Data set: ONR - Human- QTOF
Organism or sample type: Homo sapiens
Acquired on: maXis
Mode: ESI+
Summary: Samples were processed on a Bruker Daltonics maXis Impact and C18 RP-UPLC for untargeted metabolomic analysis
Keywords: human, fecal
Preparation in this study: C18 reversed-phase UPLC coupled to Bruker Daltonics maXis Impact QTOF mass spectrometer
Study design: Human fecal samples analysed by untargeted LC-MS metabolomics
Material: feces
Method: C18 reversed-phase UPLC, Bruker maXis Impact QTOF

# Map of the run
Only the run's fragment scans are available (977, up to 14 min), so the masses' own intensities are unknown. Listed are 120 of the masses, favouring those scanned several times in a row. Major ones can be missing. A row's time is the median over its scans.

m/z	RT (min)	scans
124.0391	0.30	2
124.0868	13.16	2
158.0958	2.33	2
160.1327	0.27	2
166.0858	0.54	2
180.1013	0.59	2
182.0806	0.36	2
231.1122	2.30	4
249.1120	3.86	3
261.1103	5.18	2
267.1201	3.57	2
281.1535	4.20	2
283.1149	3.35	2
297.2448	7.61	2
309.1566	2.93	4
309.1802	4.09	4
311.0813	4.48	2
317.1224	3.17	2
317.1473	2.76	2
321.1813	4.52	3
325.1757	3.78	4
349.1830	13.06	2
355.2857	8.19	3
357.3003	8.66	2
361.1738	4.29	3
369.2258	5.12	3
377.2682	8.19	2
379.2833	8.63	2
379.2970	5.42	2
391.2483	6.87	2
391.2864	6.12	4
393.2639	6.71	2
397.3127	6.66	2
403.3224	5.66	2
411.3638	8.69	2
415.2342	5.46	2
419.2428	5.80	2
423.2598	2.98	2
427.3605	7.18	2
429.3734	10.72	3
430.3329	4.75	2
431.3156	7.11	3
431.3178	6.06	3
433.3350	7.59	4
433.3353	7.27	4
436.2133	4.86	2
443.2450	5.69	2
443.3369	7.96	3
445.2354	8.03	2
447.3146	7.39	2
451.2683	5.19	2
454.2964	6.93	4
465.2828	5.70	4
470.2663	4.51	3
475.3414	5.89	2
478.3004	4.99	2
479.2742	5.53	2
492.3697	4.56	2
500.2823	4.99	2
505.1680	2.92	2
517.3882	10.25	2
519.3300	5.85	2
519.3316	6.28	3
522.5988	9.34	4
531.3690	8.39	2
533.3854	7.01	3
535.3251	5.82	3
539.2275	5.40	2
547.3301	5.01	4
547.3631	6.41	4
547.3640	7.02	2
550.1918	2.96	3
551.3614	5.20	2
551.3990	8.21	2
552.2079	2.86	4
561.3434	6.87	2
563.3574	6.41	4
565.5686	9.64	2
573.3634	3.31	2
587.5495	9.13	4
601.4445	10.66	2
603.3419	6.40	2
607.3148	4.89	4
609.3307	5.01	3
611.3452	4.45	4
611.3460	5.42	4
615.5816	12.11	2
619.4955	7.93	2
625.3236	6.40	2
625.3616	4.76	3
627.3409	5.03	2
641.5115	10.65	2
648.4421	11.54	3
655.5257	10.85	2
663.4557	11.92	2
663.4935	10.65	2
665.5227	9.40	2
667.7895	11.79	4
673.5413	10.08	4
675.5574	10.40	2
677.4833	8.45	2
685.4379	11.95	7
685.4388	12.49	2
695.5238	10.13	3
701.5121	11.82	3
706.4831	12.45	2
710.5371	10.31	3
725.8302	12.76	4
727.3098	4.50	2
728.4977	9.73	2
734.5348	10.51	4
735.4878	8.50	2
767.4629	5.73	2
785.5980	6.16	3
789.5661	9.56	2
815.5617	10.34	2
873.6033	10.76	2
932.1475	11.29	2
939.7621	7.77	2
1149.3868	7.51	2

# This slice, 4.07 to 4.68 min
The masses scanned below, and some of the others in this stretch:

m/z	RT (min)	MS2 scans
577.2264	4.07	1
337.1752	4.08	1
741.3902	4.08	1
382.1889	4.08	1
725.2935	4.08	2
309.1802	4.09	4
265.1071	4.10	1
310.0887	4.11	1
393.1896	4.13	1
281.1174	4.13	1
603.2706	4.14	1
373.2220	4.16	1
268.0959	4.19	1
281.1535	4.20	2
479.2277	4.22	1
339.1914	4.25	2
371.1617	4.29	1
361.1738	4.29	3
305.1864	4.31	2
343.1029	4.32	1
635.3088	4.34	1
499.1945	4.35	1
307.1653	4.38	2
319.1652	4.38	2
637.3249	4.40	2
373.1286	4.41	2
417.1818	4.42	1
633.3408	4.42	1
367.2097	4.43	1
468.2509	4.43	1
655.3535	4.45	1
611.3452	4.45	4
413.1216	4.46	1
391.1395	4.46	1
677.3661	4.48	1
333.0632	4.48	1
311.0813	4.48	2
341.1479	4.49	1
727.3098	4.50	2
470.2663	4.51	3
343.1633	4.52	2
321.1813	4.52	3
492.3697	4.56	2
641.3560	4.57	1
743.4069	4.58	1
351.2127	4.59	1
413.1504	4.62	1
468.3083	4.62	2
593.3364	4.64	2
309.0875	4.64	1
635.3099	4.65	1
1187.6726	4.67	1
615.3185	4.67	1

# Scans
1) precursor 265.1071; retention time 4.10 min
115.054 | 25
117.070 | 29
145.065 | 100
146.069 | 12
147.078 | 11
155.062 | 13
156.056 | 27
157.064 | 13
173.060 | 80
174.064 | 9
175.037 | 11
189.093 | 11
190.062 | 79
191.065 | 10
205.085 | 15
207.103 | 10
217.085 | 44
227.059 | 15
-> The ion is C14H17O5+. (p = 0.97).
Assigned peaks: 115.054: C9H7+; 117.070: C9H9+; 145.065: C10H9O+; 157.064: C11H9O+; 173.060: C11H9O2+ (loss of C3H8O3); 189.093: C12H13O2+ (loss of C2H4O3); 205.085: C12H13O3+ (loss of C2H4O2); 207.103: C12H15O3+ (loss of C2H2O2); 217.085: C13H13O3+ (loss of CH4O2)
Possible structures (probability): 6% COC(=O)C=CC=Cc1cc(OC)c(O)c(OC)c1 as [M+H]+; 5% COc1cc(C2OCC3C(O)OCC23)cc(OC)c1O as [M+H-H2O]+; 89% something else

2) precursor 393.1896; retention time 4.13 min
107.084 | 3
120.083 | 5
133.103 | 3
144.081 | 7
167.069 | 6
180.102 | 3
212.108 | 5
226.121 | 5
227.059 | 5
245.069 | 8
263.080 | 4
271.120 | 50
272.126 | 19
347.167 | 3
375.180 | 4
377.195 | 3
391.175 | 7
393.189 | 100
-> Ranked ion formulas (unconfirmed): C16H29N2O9+ 0.48. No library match.

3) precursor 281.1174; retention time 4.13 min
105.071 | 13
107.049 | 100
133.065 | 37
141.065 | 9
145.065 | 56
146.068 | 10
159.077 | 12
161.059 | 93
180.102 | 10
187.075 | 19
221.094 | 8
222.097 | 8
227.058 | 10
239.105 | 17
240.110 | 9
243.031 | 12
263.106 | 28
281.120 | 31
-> The ion is C18H17O3+. (p = 1.00).
Assigned peaks: 105.071: C8H9+; 107.049: C7H7O+; 133.065: C9H9O+; 145.065: C10H9O+; 161.059: C10H9O2+; 187.075: C12H11O2+ (loss of C6H6O); 239.105: C16H15O2+ (loss of C2H2O); 263.106: C18H15O2+ (loss of H2O); 281.120: C18H17O3+ (precursor)
Possible structures for C18H16O3 [M+H]+ (probability): 39% CC1c2cc(C=CC=O)ccc2OC1c1ccc(O)cc1; 5% Oc1ccc(C2Oc3ccc(O)cc3C3=CCCC32)cc1; 56% something else

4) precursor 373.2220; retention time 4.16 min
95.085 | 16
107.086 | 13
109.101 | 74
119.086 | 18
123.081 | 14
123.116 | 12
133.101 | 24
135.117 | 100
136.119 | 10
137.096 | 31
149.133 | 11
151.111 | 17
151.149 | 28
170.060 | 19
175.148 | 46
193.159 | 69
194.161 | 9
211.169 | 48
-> Likely formula C19H32O7 ([M+H]+, ion C19H33O7+). (p = 0.97). Class: Fatty Acyls.
Assigned peaks: 95.085: C7H11+; 107.086: C8H11+; 109.101: C8H13+; 119.086: C9H11+; 123.081: C8H11O+; 123.116: C9H15+; 133.101: C10H13+; 135.117: C10H15+; 137.096: C9H13O+; 149.133: C11H17+; 151.111: C10H15O+; 151.149: C11H19+; 175.148: C13H19+; 193.159: C13H21O+; 211.169: C13H23O2+
Possible structures for C19H32O7 [M+H]+ (probability): 12% CC1=CC(=O)CC(C)(C)C1CCC(C)OC1OC(CO)C(O)C(O)C1O; 88% something else

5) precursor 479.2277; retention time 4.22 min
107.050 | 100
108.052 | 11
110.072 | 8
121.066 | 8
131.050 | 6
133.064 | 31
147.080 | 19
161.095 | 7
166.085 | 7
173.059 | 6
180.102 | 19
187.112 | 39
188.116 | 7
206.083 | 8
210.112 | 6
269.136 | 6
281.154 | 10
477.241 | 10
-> Tentatively OCC1OC(OC(CCc2ccc(O)cc2)CC(O)CCc2ccc(O)cc2)C(O)C(O)C1O or a related isomer (C25H34O9, [M+H]+). (p = 0.56).
Assigned peaks: 107.050: C7H7O+; 121.066: C8H9O+; 131.050: C9H7O+; 133.064: C9H9O+; 147.080: C10H11O+; 161.095: C11H13O+; 173.059: C11H9O2+; 187.112: C13H15O+; 269.136: C14H21O5+; 281.154: C19H21O2+

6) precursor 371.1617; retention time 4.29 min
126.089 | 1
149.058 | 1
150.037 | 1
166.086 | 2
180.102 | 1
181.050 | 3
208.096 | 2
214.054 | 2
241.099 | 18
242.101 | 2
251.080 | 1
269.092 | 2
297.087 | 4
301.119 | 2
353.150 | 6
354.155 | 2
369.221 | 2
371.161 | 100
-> Tentative composition C20H23N2O5+. (p = 0.52).
Assigned peaks: 149.058: C9H9O2+; 166.086: C9H12NO2+; 180.102: C10H14NO2+; 181.050: C9H9O4+; 208.096: C11H14NO3+; 269.092: C15H13N2O3+; 297.087: C16H13N2O4+ (loss of C4H10O); 301.119: C16H17N2O4+ (loss of C4H6O); 353.150: C20H21N2O4+ (loss of H2O); 371.161: C20H23N2O5+ (precursor)

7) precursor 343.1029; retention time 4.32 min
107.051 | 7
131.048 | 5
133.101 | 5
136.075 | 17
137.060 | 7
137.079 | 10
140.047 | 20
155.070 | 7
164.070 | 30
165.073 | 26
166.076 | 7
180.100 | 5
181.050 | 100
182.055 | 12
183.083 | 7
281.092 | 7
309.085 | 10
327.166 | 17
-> Likely formula C15H18O9 ([M+H]+, ion C15H19O9+). A better scan would help confirm this. (p = 0.72).
Assigned peaks: 107.051: C7H7O+; 131.048: C9H7O+; 133.101: C10H13+; 137.060: C8H9O2+; 155.070: C8H11O3+; 181.050: C9H9O4+

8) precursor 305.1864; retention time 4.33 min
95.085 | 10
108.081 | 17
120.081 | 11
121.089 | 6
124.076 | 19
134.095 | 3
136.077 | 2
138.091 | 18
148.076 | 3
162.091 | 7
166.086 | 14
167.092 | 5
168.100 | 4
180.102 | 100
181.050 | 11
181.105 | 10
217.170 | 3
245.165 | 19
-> The ion is C17H25N2O3+. (p = 0.98).
Assigned peaks: 95.085: C7H11+; 108.081: C7H10N+; 120.081: C8H10N+; 124.076: C7H10NO+; 138.091: C8H12NO+; 162.091: C10H12NO+; 166.086: C9H12NO2+; 180.102: C10H14NO2+; 245.165: C15H21N2O+ (loss of C2H4O2)

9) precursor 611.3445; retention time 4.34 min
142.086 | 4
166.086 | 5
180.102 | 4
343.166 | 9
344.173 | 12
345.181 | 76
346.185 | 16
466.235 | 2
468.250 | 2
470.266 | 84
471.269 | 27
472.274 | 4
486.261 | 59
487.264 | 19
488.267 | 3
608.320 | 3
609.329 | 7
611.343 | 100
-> Tentative composition C33H47N4O7+. (p = 0.64).
Assigned peaks: 142.086: C7H12NO2+; 166.086: C9H12NO2+; 180.102: C10H14NO2+; 344.173: C16H26NO7+; 611.343: C33H47N4O7+ (precursor)

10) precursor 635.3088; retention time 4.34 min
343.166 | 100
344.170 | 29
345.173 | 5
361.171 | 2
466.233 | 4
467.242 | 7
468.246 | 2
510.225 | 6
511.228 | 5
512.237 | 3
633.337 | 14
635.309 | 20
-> Tentative composition C34H43N4O8+. A better scan would help confirm this. (p = 0.67).
Assigned peaks: 466.233: C26H32N3O5+; 511.228: C31H31N2O5+; 635.309: C34H43N4O8+ (precursor)

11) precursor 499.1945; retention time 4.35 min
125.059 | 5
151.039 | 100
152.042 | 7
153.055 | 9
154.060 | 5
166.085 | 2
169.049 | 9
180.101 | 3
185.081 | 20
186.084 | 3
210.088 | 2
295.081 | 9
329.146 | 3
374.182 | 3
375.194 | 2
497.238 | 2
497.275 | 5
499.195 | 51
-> Likely formula C25H32O9 ([M+Na]+, ion C25H32NaO9+). This ion alone may not settle the call. (p = 0.89).
Assigned peaks: 153.055: C8H9O3+; 499.195: C25H32NaO9+ (precursor)

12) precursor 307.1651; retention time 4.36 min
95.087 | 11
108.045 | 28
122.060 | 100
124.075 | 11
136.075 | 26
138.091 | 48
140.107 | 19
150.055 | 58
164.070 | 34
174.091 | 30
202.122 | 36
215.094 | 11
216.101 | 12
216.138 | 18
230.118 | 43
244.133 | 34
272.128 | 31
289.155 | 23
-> Likely formula C16H22N2O4 ([M+H]+, ion C16H23N2O4+). (p = 0.90).
Assigned peaks: 95.087: C7H11+; 108.045: C6H6NO+; 122.060: C7H8NO+; 124.075: C7H10NO+; 136.075: C8H10NO+; 138.091: C8H12NO+; 140.107: C8H14NO+; 150.055: C8H8NO2+; 164.070: C9H10NO2+; 174.091: C11H12NO+; 202.122: C13H16NO+; 216.101: C13H14NO2+ (loss of C3H9NO2); 216.138: C14H18NO+ (loss of C2H5NO3); 230.118: C14H16NO2+ (loss of C2H7NO2); 244.133: C15H18NO2+ (loss of CH5NO2); 272.128: C16H18NO3+ (loss of H2O + NH3); 289.155: C16H21N2O3+ (loss of H2O)

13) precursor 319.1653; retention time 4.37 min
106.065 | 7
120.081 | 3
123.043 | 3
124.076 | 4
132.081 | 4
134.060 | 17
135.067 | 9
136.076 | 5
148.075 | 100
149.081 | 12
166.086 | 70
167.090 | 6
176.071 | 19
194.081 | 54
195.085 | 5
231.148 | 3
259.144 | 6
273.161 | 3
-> Likely formula C17H22N2O4 ([M+H]+, ion C17H23N2O4+). (p = 0.88).
Assigned peaks: 106.065: C7H8N+; 124.076: C7H10NO+; 132.081: C9H10N+; 134.060: C8H8NO+; 135.067: C5H11O4+; 136.076: C8H10NO+; 148.075: C9H10NO+; 166.086: C9H12NO2+; 176.071: C10H10NO2+; 194.081: C10H12NO3+; 259.144: C15H19N2O2+ (loss of C2H4O2)

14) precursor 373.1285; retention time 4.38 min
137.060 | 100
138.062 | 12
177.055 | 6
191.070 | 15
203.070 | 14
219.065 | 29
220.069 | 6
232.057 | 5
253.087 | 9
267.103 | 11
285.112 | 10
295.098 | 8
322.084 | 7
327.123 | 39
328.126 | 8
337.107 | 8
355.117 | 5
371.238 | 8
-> Likely formula C20H20O7 ([M+H]+, ion C20H21O7+). (p = 0.95).
Assigned peaks: 137.060: C8H9O2+; 177.055: C10H9O3+; 191.070: C11H11O3+; 203.070: C12H11O3+; 219.065: C12H11O4+; 253.087: C16H13O3+; 267.103: C17H15O3+; 285.112: C17H17O4+ (loss of C3H4O3); 295.098: C18H15O4+ (loss of C2H6O3); 327.123: C19H19O5+ (loss of CH2O2); 337.107: C20H17O5+ (loss of 2 H2O); 355.117: C20H19O6+ (loss of H2O)

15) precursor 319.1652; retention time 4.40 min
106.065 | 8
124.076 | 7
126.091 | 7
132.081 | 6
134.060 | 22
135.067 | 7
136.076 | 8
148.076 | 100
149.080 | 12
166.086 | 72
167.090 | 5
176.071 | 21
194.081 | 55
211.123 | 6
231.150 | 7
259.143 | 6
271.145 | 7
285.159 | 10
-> Likely formula C17H22N2O4 ([M+H]+, ion C17H23N2O4+). (p = 0.86).
Assigned peaks: 106.065: C7H8N+; 124.076: C7H10NO+; 126.091: C7H12NO+; 132.081: C9H10N+; 134.060: C8H8NO+; 135.067: C5H11O4+; 136.076: C8H10NO+; 148.076: C9H10NO+; 166.086: C9H12NO2+; 176.071: C10H10NO2+; 194.081: C10H12NO3+; 211.123: C14H15N2+; 231.150: C14H19N2O+ (loss of C3H4O3); 259.143: C15H19N2O2+ (loss of C2H4O2); 271.145: C16H19N2O2+ (loss of CH4O2)

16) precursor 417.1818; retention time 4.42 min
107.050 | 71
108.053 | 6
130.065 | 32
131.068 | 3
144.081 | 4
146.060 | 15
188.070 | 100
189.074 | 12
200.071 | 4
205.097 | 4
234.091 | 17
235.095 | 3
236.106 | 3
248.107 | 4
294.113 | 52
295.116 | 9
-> Likely formula C25H24N2O4 ([M+H]+, ion C25H25N2O4+). (p = 0.99).
Assigned peaks: 107.050: C7H7O+; 130.065: C9H8N+; 144.081: C10H10N+; 146.060: C9H8NO+; 188.070: C11H10NO2+; 234.091: C16H12NO+; 248.107: C17H14NO+; 294.113: C18H16NO3+

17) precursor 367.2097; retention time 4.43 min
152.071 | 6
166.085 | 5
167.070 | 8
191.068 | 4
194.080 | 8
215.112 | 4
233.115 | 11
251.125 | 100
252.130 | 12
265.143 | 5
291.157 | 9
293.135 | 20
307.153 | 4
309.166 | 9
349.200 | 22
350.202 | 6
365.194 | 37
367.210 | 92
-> Tentative composition C18H32NaO6+. (p = 0.51).
Assigned peaks: 233.115: C12H18NaO3+; 251.125: C12H20NaO4+; 293.135: C14H22NaO5+ (loss of C4H10O); 307.153: C15H24NaO5+ (loss of C3H8O); 309.166: C15H26NaO5+ (loss of C3H6O); 349.200: C18H30NaO5+ (loss of H2O); 367.210: C18H32NaO6+ (precursor)

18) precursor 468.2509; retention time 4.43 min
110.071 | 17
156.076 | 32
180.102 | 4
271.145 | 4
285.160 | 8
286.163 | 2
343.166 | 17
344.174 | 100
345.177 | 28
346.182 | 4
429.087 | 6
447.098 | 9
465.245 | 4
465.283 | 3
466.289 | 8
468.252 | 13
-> Ranked ion formulas (unconfirmed): C26H34N3O5+ 0.22. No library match.

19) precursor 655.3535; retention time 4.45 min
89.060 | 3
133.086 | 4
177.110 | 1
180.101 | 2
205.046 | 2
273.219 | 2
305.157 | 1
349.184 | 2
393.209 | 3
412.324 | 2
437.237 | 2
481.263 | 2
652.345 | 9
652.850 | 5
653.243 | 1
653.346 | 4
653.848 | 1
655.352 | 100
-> Low-mass fragments fit 89.060 C4H9O2+. No confident formula. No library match.

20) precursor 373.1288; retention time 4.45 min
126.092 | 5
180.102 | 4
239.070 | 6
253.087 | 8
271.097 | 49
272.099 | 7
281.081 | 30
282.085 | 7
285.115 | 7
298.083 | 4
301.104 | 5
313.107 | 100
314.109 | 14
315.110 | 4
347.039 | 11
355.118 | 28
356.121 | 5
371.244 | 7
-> Tentative composition C20H21O7+. (p = 0.77).
Assigned peaks: 239.070: C15H11O3+; 253.087: C16H13O3+; 271.097: C16H15O4+; 281.081: C17H13O4+ (loss of C3H8O3); 285.115: C17H17O4+ (loss of C3H4O3); 301.104: C17H17O5+ (loss of C3H4O2); 313.107: C18H17O5+ (loss of C2H4O2); 355.118: C20H19O6+ (loss of H2O)

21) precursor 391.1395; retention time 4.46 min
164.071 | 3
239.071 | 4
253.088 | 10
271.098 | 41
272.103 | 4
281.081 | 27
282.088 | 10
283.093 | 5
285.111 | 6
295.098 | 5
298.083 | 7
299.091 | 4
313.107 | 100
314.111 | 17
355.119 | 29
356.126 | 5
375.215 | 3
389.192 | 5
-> Likely formula C20H22O8 ([M+H]+, ion C20H23O8+). (p = 0.83).
Assigned peaks: 239.071: C15H11O3+; 253.088: C16H13O3+; 271.098: C16H15O4+; 281.081: C17H13O4+; 285.111: C17H17O4+; 295.098: C18H15O4+; 313.107: C18H17O5+ (loss of C2H6O3); 355.119: C20H19O6+ (loss of 2 H2O)
Possible structures for C20H22O8 [M+H]+ (probability): 30% COc1cc(CCC(=O)O)cc(-c2cc(CCC(=O)O)cc(OC)c2O)c1O; 4% COc1ccc(-c2c(CCC(=O)O)cc(OC)c(OC)c2OC)c(C(=O)O)c1; 66% something else

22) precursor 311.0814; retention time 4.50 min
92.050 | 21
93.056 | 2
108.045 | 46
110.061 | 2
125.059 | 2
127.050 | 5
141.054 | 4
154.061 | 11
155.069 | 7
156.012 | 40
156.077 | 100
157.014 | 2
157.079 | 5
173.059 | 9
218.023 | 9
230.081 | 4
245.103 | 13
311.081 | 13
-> Likely Sulfadimethoxine, COc1cc(NS(=O)(=O)c2ccc(N)cc2)nc(OC)n1 (C12H14N4O4S, [M+H]+). (p = 0.79). Class: Benzene and substituted derivatives.
Assigned peaks: 92.050: C6H6N+; 108.045: C6H6NO+; 127.050: C5H7N2O2+; 154.061: C6H8N3O2+; 156.012: C6H6NO2S+; 156.077: C6H10N3O2+; 218.023: C6H8N3O4S+ (loss of C6H7N); 245.103: C12H13N4O2+ (loss of H2O2S); 311.081: C12H15N4O4S+ (precursor)
Possible structures for C12H14N4O4S [M+H]+ (probability): 79% Sulfadimethoxine, COc1cc(NS(=O)(=O)c2ccc(N)cc2)nc(OC)n1; 9% sulphamoprine, COc1cc(OC)nc(NS(=O)(=O)c2ccc(N)cc2)n1; 5% Sulfadoxine, COc1ncnc(NS(=O)(=O)c2ccc(N)cc2)c1OC; 7% something else

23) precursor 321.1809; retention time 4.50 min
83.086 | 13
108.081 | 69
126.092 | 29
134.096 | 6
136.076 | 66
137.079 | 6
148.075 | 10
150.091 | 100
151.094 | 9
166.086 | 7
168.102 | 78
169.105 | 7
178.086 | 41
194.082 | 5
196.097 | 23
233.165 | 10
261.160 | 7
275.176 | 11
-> Likely formula C17H24N2O4 ([M+H]+, ion C17H25N2O4+). (p = 0.91).
Assigned peaks: 83.086: C6H11+; 108.081: C7H10N+; 126.092: C7H12NO+; 134.096: C9H12N+; 136.076: C8H10NO+; 148.075: C9H10NO+; 150.091: C9H12NO+; 166.086: C9H12NO2+; 168.102: C9H14NO2+; 178.086: C10H12NO2+; 194.082: C10H12NO3+; 196.097: C10H14NO3+; 233.165: C14H21N2O+ (loss of C3H4O3); 261.160: C15H21N2O2+ (loss of C2H4O2); 275.176: C16H23N2O2+ (loss of CH2O2)

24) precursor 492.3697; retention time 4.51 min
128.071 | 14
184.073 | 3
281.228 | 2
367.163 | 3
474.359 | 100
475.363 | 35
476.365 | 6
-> Likely formula C29H49NO5 ([M+H]+, ion C29H50NO5+). (p = 0.91). Class: Steroids and steroid derivatives.
Assigned peaks: 128.071: C6H10NO2+; 474.359: C29H48NO4+ (loss of H2O)

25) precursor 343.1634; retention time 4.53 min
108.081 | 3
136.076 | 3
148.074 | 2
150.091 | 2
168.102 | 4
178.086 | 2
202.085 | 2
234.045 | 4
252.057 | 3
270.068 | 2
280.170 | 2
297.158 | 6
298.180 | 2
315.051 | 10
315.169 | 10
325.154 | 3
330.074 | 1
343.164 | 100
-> Comes out with scan 23, and the two masses fit one molecule, C17H24N2O4, as [M+H]+ there and [M+Na]+ here. So this ion is probably C17H24N2NaO4+.
Assigned peaks: 108.081: C7H10N+; 136.076: C8H10NO+; 297.158: C16H22N2NaO2+ (loss of CH2O2); 315.169: C16H24N2NaO3+ (loss of CO); 325.154: C17H22N2NaO3+ (loss of H2O); 343.164: C17H24N2NaO4+ (precursor)

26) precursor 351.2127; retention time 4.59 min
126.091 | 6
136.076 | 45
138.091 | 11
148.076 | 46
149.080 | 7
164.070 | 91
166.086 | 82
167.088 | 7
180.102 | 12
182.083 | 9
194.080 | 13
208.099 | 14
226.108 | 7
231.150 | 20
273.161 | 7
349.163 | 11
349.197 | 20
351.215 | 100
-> Tentative composition C18H32NaO5+. This ion alone may not settle the call. Much of the strong signal is not assigned to this ion.

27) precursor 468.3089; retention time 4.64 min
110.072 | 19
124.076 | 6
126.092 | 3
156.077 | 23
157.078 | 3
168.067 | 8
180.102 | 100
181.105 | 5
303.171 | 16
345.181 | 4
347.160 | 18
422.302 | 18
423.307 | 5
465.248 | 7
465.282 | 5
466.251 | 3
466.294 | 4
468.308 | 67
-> Tentative composition C24H42N3O6+. (p = 0.77).
Assigned peaks: 110.072: C5H8N3+; 124.076: C7H10NO+; 156.077: C6H10N3O2+; 168.067: C8H10NO3+; 180.102: C10H14NO2+; 422.302: C23H40N3O4+ (loss of CH2O2); 468.308: C24H42N3O6+ (precursor)

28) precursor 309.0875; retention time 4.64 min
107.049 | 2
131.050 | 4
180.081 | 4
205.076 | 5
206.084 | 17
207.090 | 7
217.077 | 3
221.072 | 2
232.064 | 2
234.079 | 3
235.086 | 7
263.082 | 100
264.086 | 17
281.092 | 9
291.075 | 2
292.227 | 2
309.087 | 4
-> Likely Flazin, O=C(O)c1cc2c([nH]c3ccccc32)c(-c2ccc(CO)o2)n1 (C17H12N2O4, [M+H]+). (p = 0.81). Class: Harmala alkaloids.
Assigned peaks: 131.050: C9H7O+; 180.081: C13H10N+; 205.076: C14H9N2+; 207.090: C14H11N2+; 235.086: C15H11N2O+ (loss of C2H2O3); 263.082: C16H11N2O2+ (loss of CH2O2); 281.092: C16H13N2O3+ (loss of CO); 309.087: C17H13N2O4+ (precursor)
Possible structures for C17H12N2O4 [M+H]+ (probability): 81% Flazin, O=C(O)c1cc2c([nH]c3ccccc32)c(-c2ccc(CO)o2)n1; 19% something else

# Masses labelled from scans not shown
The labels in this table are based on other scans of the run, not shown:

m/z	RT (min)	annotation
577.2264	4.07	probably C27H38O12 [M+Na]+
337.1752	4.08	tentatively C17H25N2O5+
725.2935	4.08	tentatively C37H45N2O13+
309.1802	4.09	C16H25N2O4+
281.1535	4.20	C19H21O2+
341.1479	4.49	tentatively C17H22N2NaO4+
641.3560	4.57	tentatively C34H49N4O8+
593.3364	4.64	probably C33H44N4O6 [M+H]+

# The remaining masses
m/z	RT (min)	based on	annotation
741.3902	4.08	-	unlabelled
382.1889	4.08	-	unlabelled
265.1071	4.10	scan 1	C14H17O5+
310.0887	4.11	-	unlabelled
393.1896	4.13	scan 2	unlabelled
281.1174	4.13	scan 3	C18H17O3+
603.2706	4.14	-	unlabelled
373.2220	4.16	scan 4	probably C19H32O7 [M+H]+
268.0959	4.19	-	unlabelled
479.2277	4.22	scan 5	tentatively OCC1OC(OC(CCc2ccc(O)cc2)CC(O)CCc2ccc(O)cc2)C(O)C(O)C1O or an isomer, C25H34O9 [M+H]+
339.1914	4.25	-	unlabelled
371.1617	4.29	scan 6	tentatively C20H23N2O5+
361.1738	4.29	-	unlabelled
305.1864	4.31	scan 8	C17H25N2O3+
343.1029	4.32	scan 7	probably C15H18O9 [M+H]+
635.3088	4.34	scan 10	tentatively C34H43N4O8+
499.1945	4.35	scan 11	probably C25H32O9 [M+Na]+
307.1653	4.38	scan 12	probably C16H22N2O4 [M+H]+
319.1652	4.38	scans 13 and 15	probably C17H22N2O4 [M+H]+
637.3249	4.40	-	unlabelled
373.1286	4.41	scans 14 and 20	probably C20H20O7 [M+H]+
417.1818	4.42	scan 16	probably C25H24N2O4 [M+H]+
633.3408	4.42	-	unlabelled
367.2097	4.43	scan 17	tentatively C18H32NaO6+
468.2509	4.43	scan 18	unlabelled
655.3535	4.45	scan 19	unlabelled
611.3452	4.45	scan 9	tentatively C33H47N4O7+
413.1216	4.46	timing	probably [M+Na]+ of the molecule that gives 391.1395 (C20H22O8)
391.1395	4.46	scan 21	probably C20H22O8 [M+H]+
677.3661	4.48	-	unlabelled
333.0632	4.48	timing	probably [M+Na]+ of the molecule that gives 311.0813 (likely Sulfadimethoxine), often an added standard
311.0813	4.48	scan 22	likely Sulfadimethoxine, C12H14N4O4S [M+H]+, often an added standard
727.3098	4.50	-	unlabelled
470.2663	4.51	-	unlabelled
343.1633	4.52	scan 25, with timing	probably [M+Na]+ of the molecule that gives 321.1813 (C17H24N2O4)
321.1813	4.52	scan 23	probably C17H24N2O4 [M+H]+
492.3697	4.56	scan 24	probably C29H49NO5 [M+H]+
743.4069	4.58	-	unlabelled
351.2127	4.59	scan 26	tentatively C18H32NaO5+ (the spectrum may be mixed)
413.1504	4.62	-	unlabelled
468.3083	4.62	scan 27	tentatively C24H42N3O6+
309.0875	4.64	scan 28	likely Flazin, C17H12N2O4 [M+H]+
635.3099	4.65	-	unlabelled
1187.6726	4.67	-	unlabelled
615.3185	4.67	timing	probably [M+Na]+ of the molecule that gives 593.3364 (C33H44N4O6)

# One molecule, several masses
- At 4.46 min, 2 masses probably come from one molecule, C20H22O8: 391.1395 [M+H]+ and 413.1216 [M+Na]+.
- At 4.48 min, 2 masses probably come from one molecule, likely Sulfadimethoxine (C12H14N4O4S), often an added standard: 311.0813 [M+H]+ and 333.0632 [M+Na]+.
- At 4.52 min, 2 masses probably come from one molecule, C17H24N2O4: 321.1813 [M+H]+ and 343.1633 [M+Na]+.
- At 4.64 min, 2 masses probably come from one molecule, C33H44N4O6: 593.3364 [M+H]+ and 615.3185 [M+Na]+.